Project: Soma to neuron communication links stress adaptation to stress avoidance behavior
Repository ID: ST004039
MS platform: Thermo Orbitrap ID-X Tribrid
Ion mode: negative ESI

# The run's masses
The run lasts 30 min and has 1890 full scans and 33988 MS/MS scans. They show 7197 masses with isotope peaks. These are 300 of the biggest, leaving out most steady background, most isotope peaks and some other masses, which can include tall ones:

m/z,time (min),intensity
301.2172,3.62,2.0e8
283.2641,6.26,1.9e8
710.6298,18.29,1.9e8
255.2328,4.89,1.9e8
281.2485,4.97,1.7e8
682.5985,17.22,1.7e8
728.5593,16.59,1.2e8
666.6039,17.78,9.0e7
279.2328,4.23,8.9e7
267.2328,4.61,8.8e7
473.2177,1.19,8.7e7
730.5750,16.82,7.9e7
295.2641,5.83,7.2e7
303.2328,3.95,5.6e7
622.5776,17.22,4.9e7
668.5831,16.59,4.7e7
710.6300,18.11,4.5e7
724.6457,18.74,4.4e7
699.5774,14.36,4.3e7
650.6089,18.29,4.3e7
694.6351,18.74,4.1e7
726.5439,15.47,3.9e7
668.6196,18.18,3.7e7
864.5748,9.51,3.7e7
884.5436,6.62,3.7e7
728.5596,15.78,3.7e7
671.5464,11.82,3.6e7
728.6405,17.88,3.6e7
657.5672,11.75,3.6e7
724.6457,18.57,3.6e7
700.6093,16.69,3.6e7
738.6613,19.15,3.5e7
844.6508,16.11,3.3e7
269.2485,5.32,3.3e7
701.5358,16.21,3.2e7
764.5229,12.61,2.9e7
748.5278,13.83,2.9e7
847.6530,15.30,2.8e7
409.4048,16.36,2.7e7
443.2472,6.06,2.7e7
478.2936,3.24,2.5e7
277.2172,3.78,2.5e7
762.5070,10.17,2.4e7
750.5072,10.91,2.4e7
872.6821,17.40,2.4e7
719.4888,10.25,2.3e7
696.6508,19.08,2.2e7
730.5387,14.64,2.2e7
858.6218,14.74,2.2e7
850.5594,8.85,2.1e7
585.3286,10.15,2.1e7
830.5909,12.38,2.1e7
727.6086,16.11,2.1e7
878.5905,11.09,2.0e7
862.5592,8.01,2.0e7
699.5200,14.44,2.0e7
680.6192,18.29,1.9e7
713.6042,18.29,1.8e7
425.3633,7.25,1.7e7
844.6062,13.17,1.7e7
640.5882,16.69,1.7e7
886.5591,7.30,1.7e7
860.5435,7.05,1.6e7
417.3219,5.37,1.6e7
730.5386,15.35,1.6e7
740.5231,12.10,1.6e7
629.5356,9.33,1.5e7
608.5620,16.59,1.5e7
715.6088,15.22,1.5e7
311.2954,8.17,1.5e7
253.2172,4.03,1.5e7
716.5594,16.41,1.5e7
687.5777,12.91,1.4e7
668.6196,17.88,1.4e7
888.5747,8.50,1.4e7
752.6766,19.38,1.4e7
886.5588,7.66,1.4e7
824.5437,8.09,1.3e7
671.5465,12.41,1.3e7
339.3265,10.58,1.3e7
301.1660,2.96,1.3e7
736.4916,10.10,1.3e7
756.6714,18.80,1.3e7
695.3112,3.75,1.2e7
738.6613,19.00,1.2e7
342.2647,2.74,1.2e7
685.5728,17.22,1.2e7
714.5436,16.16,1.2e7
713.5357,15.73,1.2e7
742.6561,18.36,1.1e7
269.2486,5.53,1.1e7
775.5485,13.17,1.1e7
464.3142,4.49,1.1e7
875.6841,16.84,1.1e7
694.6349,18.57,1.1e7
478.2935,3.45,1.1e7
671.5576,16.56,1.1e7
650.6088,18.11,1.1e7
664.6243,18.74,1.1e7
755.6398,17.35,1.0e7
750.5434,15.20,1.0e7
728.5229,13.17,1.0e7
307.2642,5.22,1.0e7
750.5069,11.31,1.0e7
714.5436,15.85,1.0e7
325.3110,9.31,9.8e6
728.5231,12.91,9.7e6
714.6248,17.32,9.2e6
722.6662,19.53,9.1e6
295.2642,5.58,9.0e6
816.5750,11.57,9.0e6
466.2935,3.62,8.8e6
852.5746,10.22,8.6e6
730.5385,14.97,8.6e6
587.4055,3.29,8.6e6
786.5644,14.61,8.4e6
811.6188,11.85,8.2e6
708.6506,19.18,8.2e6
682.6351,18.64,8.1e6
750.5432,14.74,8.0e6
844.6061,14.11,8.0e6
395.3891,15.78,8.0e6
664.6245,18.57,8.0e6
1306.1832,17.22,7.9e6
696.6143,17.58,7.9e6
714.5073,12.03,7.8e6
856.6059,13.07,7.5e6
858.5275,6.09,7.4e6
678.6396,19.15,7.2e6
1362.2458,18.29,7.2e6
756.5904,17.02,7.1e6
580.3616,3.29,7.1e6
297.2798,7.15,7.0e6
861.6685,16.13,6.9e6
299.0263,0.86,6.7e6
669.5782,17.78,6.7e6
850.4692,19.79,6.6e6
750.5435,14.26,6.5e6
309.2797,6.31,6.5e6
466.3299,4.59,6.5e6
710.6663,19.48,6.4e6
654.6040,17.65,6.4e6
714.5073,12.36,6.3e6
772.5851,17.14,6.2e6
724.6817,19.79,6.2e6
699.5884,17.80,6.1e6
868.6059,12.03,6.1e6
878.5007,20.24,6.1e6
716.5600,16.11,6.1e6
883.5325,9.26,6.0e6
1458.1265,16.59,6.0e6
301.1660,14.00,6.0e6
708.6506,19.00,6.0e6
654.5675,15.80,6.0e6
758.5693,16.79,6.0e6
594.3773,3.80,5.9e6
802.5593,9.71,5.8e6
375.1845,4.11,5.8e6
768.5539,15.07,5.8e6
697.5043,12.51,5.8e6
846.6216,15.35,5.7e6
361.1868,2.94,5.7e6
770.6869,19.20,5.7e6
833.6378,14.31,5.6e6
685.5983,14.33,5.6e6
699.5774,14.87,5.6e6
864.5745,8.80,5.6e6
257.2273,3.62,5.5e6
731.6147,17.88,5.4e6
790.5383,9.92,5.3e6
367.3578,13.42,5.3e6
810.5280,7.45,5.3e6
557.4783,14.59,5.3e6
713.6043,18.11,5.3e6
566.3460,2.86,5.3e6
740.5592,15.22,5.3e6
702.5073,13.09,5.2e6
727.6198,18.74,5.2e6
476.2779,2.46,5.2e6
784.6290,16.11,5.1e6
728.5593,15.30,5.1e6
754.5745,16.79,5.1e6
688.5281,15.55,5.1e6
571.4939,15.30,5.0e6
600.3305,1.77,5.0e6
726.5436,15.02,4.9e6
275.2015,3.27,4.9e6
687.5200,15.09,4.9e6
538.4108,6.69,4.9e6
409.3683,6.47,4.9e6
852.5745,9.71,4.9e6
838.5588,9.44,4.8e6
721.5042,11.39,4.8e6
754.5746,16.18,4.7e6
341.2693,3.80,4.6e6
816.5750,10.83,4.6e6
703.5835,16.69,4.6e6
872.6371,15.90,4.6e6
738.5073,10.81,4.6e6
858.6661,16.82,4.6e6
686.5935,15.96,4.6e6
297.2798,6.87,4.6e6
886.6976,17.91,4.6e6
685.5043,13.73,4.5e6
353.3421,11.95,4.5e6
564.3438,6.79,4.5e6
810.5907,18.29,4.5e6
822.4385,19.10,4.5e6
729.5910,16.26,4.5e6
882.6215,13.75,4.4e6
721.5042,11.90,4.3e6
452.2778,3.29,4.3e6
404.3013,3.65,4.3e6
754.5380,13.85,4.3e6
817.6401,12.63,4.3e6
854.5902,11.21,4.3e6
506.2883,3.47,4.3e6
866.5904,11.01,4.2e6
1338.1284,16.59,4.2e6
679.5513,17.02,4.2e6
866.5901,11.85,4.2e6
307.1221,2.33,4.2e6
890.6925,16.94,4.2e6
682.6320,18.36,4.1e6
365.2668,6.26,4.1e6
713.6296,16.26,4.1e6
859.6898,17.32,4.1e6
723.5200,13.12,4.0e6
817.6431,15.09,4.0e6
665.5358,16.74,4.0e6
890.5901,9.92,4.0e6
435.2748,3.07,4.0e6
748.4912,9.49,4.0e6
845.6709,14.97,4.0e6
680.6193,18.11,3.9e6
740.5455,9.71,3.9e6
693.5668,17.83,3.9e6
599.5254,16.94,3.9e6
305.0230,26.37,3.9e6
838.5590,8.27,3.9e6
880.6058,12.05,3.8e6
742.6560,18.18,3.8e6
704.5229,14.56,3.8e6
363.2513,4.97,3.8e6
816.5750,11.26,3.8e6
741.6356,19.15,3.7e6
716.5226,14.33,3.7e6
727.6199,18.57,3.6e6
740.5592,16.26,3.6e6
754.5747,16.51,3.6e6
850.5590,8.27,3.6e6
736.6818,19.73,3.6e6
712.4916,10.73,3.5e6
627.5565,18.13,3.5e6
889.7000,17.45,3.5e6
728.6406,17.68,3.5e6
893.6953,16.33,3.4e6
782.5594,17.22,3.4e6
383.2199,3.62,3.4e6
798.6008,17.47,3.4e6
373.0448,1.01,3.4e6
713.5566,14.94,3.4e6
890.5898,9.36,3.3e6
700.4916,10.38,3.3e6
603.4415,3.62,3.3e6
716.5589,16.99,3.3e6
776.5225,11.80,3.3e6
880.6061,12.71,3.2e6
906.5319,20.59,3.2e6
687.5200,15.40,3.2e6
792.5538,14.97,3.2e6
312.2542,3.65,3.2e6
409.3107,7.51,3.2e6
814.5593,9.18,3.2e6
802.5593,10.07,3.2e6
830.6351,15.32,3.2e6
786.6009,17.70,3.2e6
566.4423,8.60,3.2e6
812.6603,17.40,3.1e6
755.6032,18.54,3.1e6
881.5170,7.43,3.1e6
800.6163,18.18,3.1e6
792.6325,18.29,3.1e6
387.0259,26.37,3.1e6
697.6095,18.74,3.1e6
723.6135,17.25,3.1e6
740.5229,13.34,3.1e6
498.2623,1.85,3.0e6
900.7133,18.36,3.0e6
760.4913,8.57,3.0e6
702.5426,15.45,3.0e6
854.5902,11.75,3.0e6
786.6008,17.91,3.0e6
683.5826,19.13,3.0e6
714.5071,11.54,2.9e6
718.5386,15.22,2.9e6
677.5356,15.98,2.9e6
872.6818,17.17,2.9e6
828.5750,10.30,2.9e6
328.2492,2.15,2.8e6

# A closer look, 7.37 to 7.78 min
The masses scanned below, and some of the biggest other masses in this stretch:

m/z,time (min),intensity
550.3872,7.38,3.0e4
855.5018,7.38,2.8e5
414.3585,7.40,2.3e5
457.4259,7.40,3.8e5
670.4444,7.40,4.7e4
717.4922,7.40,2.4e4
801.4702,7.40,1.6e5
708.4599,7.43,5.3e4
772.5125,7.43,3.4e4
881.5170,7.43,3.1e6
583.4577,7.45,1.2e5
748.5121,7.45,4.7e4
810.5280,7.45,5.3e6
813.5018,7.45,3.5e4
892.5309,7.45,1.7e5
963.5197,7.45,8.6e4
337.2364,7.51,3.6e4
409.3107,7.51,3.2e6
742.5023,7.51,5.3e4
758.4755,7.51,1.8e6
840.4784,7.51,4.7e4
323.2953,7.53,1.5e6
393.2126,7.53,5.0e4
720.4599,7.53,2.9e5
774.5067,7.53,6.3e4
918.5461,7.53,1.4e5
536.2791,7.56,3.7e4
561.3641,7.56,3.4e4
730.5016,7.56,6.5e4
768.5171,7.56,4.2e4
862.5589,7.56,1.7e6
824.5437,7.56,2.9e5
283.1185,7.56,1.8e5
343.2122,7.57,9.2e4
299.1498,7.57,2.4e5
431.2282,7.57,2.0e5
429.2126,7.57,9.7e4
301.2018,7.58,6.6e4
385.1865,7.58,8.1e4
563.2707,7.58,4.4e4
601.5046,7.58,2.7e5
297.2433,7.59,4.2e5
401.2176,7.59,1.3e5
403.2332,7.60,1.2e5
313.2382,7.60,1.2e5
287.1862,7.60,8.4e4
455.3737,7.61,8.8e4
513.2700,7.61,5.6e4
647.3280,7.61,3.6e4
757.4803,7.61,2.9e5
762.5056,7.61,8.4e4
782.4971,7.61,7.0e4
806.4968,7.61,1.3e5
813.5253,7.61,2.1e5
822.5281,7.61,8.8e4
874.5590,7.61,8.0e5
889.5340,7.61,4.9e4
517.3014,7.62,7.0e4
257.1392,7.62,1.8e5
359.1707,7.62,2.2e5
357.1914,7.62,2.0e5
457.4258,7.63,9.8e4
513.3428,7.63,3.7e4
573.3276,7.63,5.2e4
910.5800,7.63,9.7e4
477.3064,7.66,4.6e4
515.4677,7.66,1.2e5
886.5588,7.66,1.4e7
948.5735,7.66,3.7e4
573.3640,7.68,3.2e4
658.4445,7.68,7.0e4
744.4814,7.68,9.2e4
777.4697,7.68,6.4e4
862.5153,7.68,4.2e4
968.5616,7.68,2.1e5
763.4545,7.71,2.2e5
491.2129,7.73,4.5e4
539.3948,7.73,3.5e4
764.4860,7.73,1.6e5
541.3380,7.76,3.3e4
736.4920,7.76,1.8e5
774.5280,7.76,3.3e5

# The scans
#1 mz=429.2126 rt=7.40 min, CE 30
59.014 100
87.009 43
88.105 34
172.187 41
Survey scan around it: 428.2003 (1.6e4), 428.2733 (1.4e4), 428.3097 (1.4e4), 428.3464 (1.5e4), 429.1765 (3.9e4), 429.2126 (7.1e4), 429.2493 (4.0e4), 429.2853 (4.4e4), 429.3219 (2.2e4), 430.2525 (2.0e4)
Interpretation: Ion formula probably C21H33O9-. The spectrum may be mixed.

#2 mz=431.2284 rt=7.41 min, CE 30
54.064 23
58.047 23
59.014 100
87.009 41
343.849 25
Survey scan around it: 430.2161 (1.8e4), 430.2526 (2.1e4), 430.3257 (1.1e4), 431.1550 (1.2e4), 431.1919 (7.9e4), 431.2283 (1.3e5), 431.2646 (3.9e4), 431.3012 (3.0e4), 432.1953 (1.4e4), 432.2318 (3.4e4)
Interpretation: Composition C21H35O9-; not identified further. A better scan would help confirm this. The spectrum may be mixed.

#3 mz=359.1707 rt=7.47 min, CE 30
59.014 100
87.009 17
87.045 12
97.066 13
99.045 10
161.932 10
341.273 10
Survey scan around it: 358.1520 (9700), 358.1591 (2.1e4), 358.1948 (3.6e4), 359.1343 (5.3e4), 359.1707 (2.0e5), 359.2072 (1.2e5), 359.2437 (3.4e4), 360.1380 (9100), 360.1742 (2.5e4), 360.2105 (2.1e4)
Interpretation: Composition C17H27O8-; not identified further.

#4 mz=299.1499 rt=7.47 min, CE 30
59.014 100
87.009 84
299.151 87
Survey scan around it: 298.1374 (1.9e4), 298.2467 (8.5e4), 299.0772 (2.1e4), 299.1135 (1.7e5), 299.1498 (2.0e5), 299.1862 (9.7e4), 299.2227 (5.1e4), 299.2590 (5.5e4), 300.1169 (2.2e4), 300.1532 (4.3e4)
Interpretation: Composition C15H23O6-; not identified further.

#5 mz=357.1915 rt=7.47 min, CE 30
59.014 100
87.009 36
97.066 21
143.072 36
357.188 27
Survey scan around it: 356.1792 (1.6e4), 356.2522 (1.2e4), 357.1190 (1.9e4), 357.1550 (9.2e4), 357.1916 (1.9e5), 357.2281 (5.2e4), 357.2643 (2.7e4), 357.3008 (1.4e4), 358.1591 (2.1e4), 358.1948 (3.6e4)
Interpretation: Composition C18H29O7-; not identified further.

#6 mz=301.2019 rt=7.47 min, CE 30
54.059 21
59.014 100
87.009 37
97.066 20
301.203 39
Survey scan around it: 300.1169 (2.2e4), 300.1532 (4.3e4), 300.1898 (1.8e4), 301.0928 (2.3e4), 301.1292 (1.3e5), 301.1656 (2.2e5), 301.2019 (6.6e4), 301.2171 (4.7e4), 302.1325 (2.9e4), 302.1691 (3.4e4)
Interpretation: Composition C16H29O5-; not identified further.

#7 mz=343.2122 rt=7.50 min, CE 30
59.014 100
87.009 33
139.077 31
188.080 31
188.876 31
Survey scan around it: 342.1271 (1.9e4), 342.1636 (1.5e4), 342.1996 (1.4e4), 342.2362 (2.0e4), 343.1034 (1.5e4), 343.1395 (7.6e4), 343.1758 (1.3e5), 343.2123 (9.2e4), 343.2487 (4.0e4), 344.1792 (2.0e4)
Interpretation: Composition C18H31O6-; not identified further.

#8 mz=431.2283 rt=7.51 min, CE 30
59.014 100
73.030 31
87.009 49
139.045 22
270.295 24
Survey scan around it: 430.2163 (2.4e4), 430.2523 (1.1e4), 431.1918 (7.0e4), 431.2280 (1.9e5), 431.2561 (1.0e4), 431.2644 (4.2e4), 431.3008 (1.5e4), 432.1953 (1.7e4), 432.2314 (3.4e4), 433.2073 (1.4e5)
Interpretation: Composition C21H35O9-; not identified further.

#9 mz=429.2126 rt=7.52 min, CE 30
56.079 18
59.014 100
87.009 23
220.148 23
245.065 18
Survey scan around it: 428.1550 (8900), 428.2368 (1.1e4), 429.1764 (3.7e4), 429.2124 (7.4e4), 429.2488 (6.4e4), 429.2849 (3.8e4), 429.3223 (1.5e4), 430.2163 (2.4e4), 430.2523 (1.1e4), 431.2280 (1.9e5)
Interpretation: Ion formula probably C21H33O9-. The spectrum may be mixed.

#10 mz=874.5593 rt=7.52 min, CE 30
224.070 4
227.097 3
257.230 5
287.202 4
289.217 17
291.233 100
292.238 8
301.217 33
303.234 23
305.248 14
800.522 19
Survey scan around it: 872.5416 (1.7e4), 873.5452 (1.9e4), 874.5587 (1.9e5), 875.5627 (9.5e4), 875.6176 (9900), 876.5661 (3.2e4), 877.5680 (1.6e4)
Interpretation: Level 3: PC 39:8 | C47H78NO8P | [M+CH3COO]-.

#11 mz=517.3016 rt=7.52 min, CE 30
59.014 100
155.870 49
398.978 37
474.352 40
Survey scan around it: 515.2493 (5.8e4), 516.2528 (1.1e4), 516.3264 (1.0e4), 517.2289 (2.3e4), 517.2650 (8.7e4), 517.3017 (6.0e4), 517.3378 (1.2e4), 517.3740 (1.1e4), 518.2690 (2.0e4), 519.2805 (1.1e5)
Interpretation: Ion formula probably C26H45O10-. Another ion of the same compound would help confirm this. Some main peaks are unassigned, so the spectrum may be mixed. The spectrum may be mixed.

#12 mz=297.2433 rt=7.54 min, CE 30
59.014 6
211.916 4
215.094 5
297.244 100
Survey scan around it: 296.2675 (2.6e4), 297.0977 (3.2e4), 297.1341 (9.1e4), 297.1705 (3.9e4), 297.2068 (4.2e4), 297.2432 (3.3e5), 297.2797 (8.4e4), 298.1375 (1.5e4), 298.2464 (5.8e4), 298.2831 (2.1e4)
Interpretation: Composition C18H33O3-; not identified further.

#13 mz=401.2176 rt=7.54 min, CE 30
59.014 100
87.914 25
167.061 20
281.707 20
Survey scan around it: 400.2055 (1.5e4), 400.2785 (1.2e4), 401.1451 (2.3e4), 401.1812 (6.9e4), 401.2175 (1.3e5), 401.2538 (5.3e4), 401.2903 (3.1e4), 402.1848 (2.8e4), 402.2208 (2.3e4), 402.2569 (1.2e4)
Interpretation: Composition C20H33O8-; not identified further.

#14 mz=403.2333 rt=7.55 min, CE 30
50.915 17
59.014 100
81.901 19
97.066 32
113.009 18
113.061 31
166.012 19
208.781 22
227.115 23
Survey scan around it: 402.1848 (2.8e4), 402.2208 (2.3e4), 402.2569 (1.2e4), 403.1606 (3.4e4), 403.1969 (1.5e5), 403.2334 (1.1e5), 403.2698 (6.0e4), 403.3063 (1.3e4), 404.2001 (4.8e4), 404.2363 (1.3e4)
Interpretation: Composition C20H35O8-; not identified further.

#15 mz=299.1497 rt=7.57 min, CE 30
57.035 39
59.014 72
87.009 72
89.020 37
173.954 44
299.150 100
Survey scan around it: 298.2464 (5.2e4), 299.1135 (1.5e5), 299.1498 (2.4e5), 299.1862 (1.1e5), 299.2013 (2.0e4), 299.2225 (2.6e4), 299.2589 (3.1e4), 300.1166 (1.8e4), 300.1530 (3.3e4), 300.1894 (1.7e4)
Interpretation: Ion formula probably C15H23O6-. The spectrum may be mixed.

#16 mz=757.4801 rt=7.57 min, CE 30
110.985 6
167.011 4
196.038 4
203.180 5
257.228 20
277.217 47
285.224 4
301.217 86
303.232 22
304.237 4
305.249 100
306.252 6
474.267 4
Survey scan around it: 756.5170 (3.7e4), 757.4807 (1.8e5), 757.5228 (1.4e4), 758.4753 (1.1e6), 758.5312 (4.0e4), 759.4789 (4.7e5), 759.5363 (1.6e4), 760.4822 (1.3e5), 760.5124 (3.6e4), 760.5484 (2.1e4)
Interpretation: Likely formula C44H71O8P ([M-H]-, ion C44H70O8P-). Likely class: Glycerophospholipids.
Candidates for C44H71O8P [M-H]-, with the chance of each:
CCC=CCC=CCC=CCC=CCC=CCCCC(=O)OC(COC(=O)CCCC=CCC=CCC=CCCCCCCCC)COP(=O)(O)OC (in silico), p=14%
other, p=86%

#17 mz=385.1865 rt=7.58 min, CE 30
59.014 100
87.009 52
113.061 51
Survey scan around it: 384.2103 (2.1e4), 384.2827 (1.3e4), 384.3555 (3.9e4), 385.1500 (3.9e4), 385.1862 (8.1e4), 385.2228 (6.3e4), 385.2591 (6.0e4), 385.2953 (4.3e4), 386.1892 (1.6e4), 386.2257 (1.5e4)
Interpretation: Composition C19H29O8-; not identified further.

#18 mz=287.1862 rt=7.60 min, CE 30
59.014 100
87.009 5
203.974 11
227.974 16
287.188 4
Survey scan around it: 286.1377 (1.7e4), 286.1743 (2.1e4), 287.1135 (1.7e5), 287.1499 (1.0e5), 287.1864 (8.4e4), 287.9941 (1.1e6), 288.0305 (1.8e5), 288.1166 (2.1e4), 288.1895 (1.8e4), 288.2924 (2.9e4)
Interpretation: Composition C15H27O5-; not identified further. Another ion of the same compound would help confirm this.

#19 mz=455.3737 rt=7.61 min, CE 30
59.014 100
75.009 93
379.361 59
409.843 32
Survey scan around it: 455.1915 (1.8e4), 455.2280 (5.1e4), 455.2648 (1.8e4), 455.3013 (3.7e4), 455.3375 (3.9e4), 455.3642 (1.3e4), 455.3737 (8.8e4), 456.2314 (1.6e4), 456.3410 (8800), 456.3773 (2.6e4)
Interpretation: Ion formula probably C27H51O5-. A better scan would help confirm this. The spectrum may be mixed.

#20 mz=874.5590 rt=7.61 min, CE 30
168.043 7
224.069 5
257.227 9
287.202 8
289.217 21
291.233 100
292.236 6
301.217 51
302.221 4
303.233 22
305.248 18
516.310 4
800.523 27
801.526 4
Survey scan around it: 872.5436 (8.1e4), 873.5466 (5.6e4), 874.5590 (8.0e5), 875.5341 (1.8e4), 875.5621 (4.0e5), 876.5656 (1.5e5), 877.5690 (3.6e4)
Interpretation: PC 39:8, C47H78NO8P, [M+CH3COO]-; phosphatidylcholine by its class-specific fragments.

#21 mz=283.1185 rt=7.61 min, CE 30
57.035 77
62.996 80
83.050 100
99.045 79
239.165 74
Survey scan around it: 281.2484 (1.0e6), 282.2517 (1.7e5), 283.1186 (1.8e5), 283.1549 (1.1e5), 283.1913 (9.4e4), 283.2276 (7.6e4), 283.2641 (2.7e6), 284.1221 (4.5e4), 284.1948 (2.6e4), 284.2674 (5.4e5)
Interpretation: Ion formula probably C14H19O6-. A better scan would help confirm this. The spectrum may be mixed.

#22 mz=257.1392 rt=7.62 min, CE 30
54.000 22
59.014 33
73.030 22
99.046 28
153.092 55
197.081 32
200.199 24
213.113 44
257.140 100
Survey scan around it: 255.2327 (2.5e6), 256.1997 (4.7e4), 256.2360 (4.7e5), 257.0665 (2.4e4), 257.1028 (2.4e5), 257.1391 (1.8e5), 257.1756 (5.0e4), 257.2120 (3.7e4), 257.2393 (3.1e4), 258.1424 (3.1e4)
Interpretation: Ion formula probably C13H21O5-. The spectrum may be mixed.

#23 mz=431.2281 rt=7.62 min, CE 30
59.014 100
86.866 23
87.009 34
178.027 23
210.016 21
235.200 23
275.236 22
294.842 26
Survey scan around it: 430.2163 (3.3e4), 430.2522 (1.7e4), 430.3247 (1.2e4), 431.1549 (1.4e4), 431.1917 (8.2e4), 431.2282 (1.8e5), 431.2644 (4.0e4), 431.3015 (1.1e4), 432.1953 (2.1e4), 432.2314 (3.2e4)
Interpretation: Composition C21H35O9-; not identified further. A better scan would help confirm this.

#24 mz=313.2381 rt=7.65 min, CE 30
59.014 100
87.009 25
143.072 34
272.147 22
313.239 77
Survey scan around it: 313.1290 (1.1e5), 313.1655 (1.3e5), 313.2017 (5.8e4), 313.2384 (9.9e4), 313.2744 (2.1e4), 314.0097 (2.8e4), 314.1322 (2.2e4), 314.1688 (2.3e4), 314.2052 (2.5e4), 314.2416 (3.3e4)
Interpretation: Composition C18H33O4-; not identified further.

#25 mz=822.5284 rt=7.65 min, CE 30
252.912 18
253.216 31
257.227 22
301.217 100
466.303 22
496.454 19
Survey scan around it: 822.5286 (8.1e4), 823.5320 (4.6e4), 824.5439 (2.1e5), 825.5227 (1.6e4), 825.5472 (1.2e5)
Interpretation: Likely formula C44H76NO8P ([M+HCOO]-, ion C45H77NO10P-). Likely class: Glycerophospholipids.

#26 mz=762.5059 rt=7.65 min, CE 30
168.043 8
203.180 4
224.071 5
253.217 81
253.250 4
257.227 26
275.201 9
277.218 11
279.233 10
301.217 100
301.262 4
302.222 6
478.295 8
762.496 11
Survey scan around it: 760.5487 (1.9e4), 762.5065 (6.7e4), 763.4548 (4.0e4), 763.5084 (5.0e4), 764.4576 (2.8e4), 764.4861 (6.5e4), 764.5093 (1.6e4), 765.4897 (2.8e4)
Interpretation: Likely formula C43H74NO8P ([M-H]-, ion C43H73NO8P-). Likely class: Glycerophospholipids.

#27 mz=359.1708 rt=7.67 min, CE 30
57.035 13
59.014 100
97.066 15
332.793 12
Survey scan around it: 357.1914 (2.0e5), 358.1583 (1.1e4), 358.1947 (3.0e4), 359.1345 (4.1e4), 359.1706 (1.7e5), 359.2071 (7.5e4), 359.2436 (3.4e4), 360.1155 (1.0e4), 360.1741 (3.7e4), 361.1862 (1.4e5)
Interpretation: Composition C17H27O8-; not identified further.

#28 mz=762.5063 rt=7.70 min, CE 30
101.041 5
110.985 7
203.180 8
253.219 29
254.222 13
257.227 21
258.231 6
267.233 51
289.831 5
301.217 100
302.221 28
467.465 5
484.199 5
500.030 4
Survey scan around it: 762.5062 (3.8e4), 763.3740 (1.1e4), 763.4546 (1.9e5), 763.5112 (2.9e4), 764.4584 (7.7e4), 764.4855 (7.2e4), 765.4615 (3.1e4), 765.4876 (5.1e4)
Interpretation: Likely formula C43H74NO8P ([M-H]-, ion C43H73NO8P-). Likely class: Glycerophospholipids.

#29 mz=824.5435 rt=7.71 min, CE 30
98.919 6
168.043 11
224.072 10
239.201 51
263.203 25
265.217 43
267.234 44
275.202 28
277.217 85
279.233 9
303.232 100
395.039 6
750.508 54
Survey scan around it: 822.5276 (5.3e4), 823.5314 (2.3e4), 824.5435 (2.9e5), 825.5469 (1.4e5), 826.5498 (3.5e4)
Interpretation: Lipid: PC 35:5 (C43H76NO8P, [M+CH3COO]-).

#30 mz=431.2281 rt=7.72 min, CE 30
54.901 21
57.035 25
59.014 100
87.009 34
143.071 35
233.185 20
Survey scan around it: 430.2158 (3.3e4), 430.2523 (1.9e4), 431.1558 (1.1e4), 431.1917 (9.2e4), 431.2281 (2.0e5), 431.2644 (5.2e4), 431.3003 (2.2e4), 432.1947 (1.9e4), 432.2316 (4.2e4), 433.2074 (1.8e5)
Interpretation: Ion formula probably C21H35O9-.

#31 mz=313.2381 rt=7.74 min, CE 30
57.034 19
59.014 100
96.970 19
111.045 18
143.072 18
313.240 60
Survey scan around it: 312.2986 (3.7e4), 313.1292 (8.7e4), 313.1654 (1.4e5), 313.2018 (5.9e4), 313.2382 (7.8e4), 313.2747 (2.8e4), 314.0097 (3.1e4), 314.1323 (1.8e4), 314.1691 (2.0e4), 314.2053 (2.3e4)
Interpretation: Composition C18H33O4-; not identified further.

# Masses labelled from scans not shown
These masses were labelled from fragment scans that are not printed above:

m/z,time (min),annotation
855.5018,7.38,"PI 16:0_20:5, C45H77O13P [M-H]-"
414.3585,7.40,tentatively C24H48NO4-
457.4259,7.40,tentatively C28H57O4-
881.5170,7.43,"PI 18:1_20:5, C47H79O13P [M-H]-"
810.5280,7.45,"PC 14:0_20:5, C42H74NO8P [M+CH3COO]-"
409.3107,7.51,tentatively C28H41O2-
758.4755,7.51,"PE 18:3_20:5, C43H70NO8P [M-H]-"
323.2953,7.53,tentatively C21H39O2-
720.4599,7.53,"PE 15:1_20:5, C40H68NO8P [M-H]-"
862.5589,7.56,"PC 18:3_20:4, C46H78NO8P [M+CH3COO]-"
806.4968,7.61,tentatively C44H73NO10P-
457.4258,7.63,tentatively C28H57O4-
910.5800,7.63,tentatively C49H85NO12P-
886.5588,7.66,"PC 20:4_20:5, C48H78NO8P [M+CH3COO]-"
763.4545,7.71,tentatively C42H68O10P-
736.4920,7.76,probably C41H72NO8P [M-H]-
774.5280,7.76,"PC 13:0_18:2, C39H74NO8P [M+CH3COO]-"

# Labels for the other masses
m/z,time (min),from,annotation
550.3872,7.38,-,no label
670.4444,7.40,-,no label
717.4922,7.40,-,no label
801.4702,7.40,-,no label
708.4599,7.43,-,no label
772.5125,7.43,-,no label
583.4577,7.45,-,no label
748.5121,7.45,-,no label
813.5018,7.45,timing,probably [M+NO3]- of the molecule that gives 810.5280 (PC 14:0_20:5)
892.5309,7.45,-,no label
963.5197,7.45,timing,probably [M-H+CH3COONa]- of the molecule that gives 881.5170 (PI 18:1_20:5)
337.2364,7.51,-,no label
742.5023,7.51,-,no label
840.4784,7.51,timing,probably [M-H+CH3COONa]- of the molecule that gives 758.4755 (PE 18:3_20:5)
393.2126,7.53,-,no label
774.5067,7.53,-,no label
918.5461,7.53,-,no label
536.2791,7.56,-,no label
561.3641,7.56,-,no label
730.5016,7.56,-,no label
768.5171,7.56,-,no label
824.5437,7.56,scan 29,"PC 35:5, C43H76NO8P [M+CH3COO]-"
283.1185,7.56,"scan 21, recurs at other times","tentatively C14H19O6- (the spectrum may be mixed) (perhaps background, or a peak's tail)"
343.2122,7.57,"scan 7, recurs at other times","C18H31O6- (perhaps background, or a peak's tail)"
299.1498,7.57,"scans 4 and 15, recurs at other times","C15H23O6- (perhaps background, or a peak's tail)"
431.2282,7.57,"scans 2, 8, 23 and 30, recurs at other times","probably C21H35O9- (the spectrum may be mixed) (perhaps background, or a peak's tail)"
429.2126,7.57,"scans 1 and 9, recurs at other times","tentatively C21H33O9- (the spectrum may be mixed) (perhaps background, or a peak's tail)"
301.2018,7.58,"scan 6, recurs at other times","C16H29O5- (perhaps background, or a peak's tail)"
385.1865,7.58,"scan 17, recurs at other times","C19H29O8- (perhaps background, or a peak's tail)"
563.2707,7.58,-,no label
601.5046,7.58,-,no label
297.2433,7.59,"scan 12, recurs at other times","probably C18H33O3- (perhaps background, or a peak's tail)"
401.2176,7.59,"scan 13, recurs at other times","C20H33O8- (perhaps background, or a peak's tail)"
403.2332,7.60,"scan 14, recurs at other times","C20H35O8- (perhaps background, or a peak's tail)"
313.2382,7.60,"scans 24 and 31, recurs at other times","C18H33O4- (perhaps background, or a peak's tail)"
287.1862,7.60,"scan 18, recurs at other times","probably C15H27O5- (perhaps background, or a peak's tail)"
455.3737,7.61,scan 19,tentatively C27H51O5- (the spectrum may be mixed)
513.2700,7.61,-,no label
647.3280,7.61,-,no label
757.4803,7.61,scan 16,probably C44H71O8P [M-H]-
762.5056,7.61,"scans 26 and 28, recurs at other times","probably C43H74NO8P [M-H]- (perhaps background, or a peak's tail)"
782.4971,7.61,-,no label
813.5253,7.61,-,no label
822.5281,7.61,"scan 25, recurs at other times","probably C44H76NO8P [M+HCOO]- (perhaps background, or a peak's tail)"
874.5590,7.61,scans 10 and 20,"PC 39:8, C47H78NO8P [M+CH3COO]-"
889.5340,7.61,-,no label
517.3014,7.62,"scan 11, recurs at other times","tentatively C26H45O10- (the spectrum may be mixed) (perhaps background, or a peak's tail)"
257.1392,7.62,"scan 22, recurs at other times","tentatively C13H21O5- (the spectrum may be mixed) (perhaps background, or a peak's tail)"
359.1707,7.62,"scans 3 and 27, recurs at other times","C17H27O8- (perhaps background, or a peak's tail)"
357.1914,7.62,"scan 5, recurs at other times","C18H29O7- (perhaps background, or a peak's tail)"
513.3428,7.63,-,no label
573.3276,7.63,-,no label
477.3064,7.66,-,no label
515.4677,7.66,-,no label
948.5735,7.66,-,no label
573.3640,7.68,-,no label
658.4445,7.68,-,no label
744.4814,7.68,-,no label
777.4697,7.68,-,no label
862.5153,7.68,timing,probably [M+Cl]- of the molecule that gives 886.5588 (PC 20:4_20:5)
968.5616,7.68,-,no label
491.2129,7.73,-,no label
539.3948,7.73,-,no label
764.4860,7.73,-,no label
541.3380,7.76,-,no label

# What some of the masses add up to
- At 7.43 min, 2 masses probably come from one molecule, PI 18:1_20:5 (C47H79O13P): 881.5170 [M-H]- and 963.5197 [M-H+CH3COONa]-.
- At 7.45 min, 2 masses probably come from one molecule, PC 14:0_20:5 (C42H74NO8P): 810.5280 [M+CH3COO]- and 813.5018 [M+NO3]-.
- At 7.51 min, 2 masses probably come from one molecule, PE 18:3_20:5 (C43H70NO8P): 758.4755 [M-H]- and 840.4784 [M-H+CH3COONa]-.
- At 7.66 min, 2 masses probably come from one molecule, PC 20:4_20:5 (C48H78NO8P): 886.5588 [M+CH3COO]- and 862.5153 [M+Cl]-.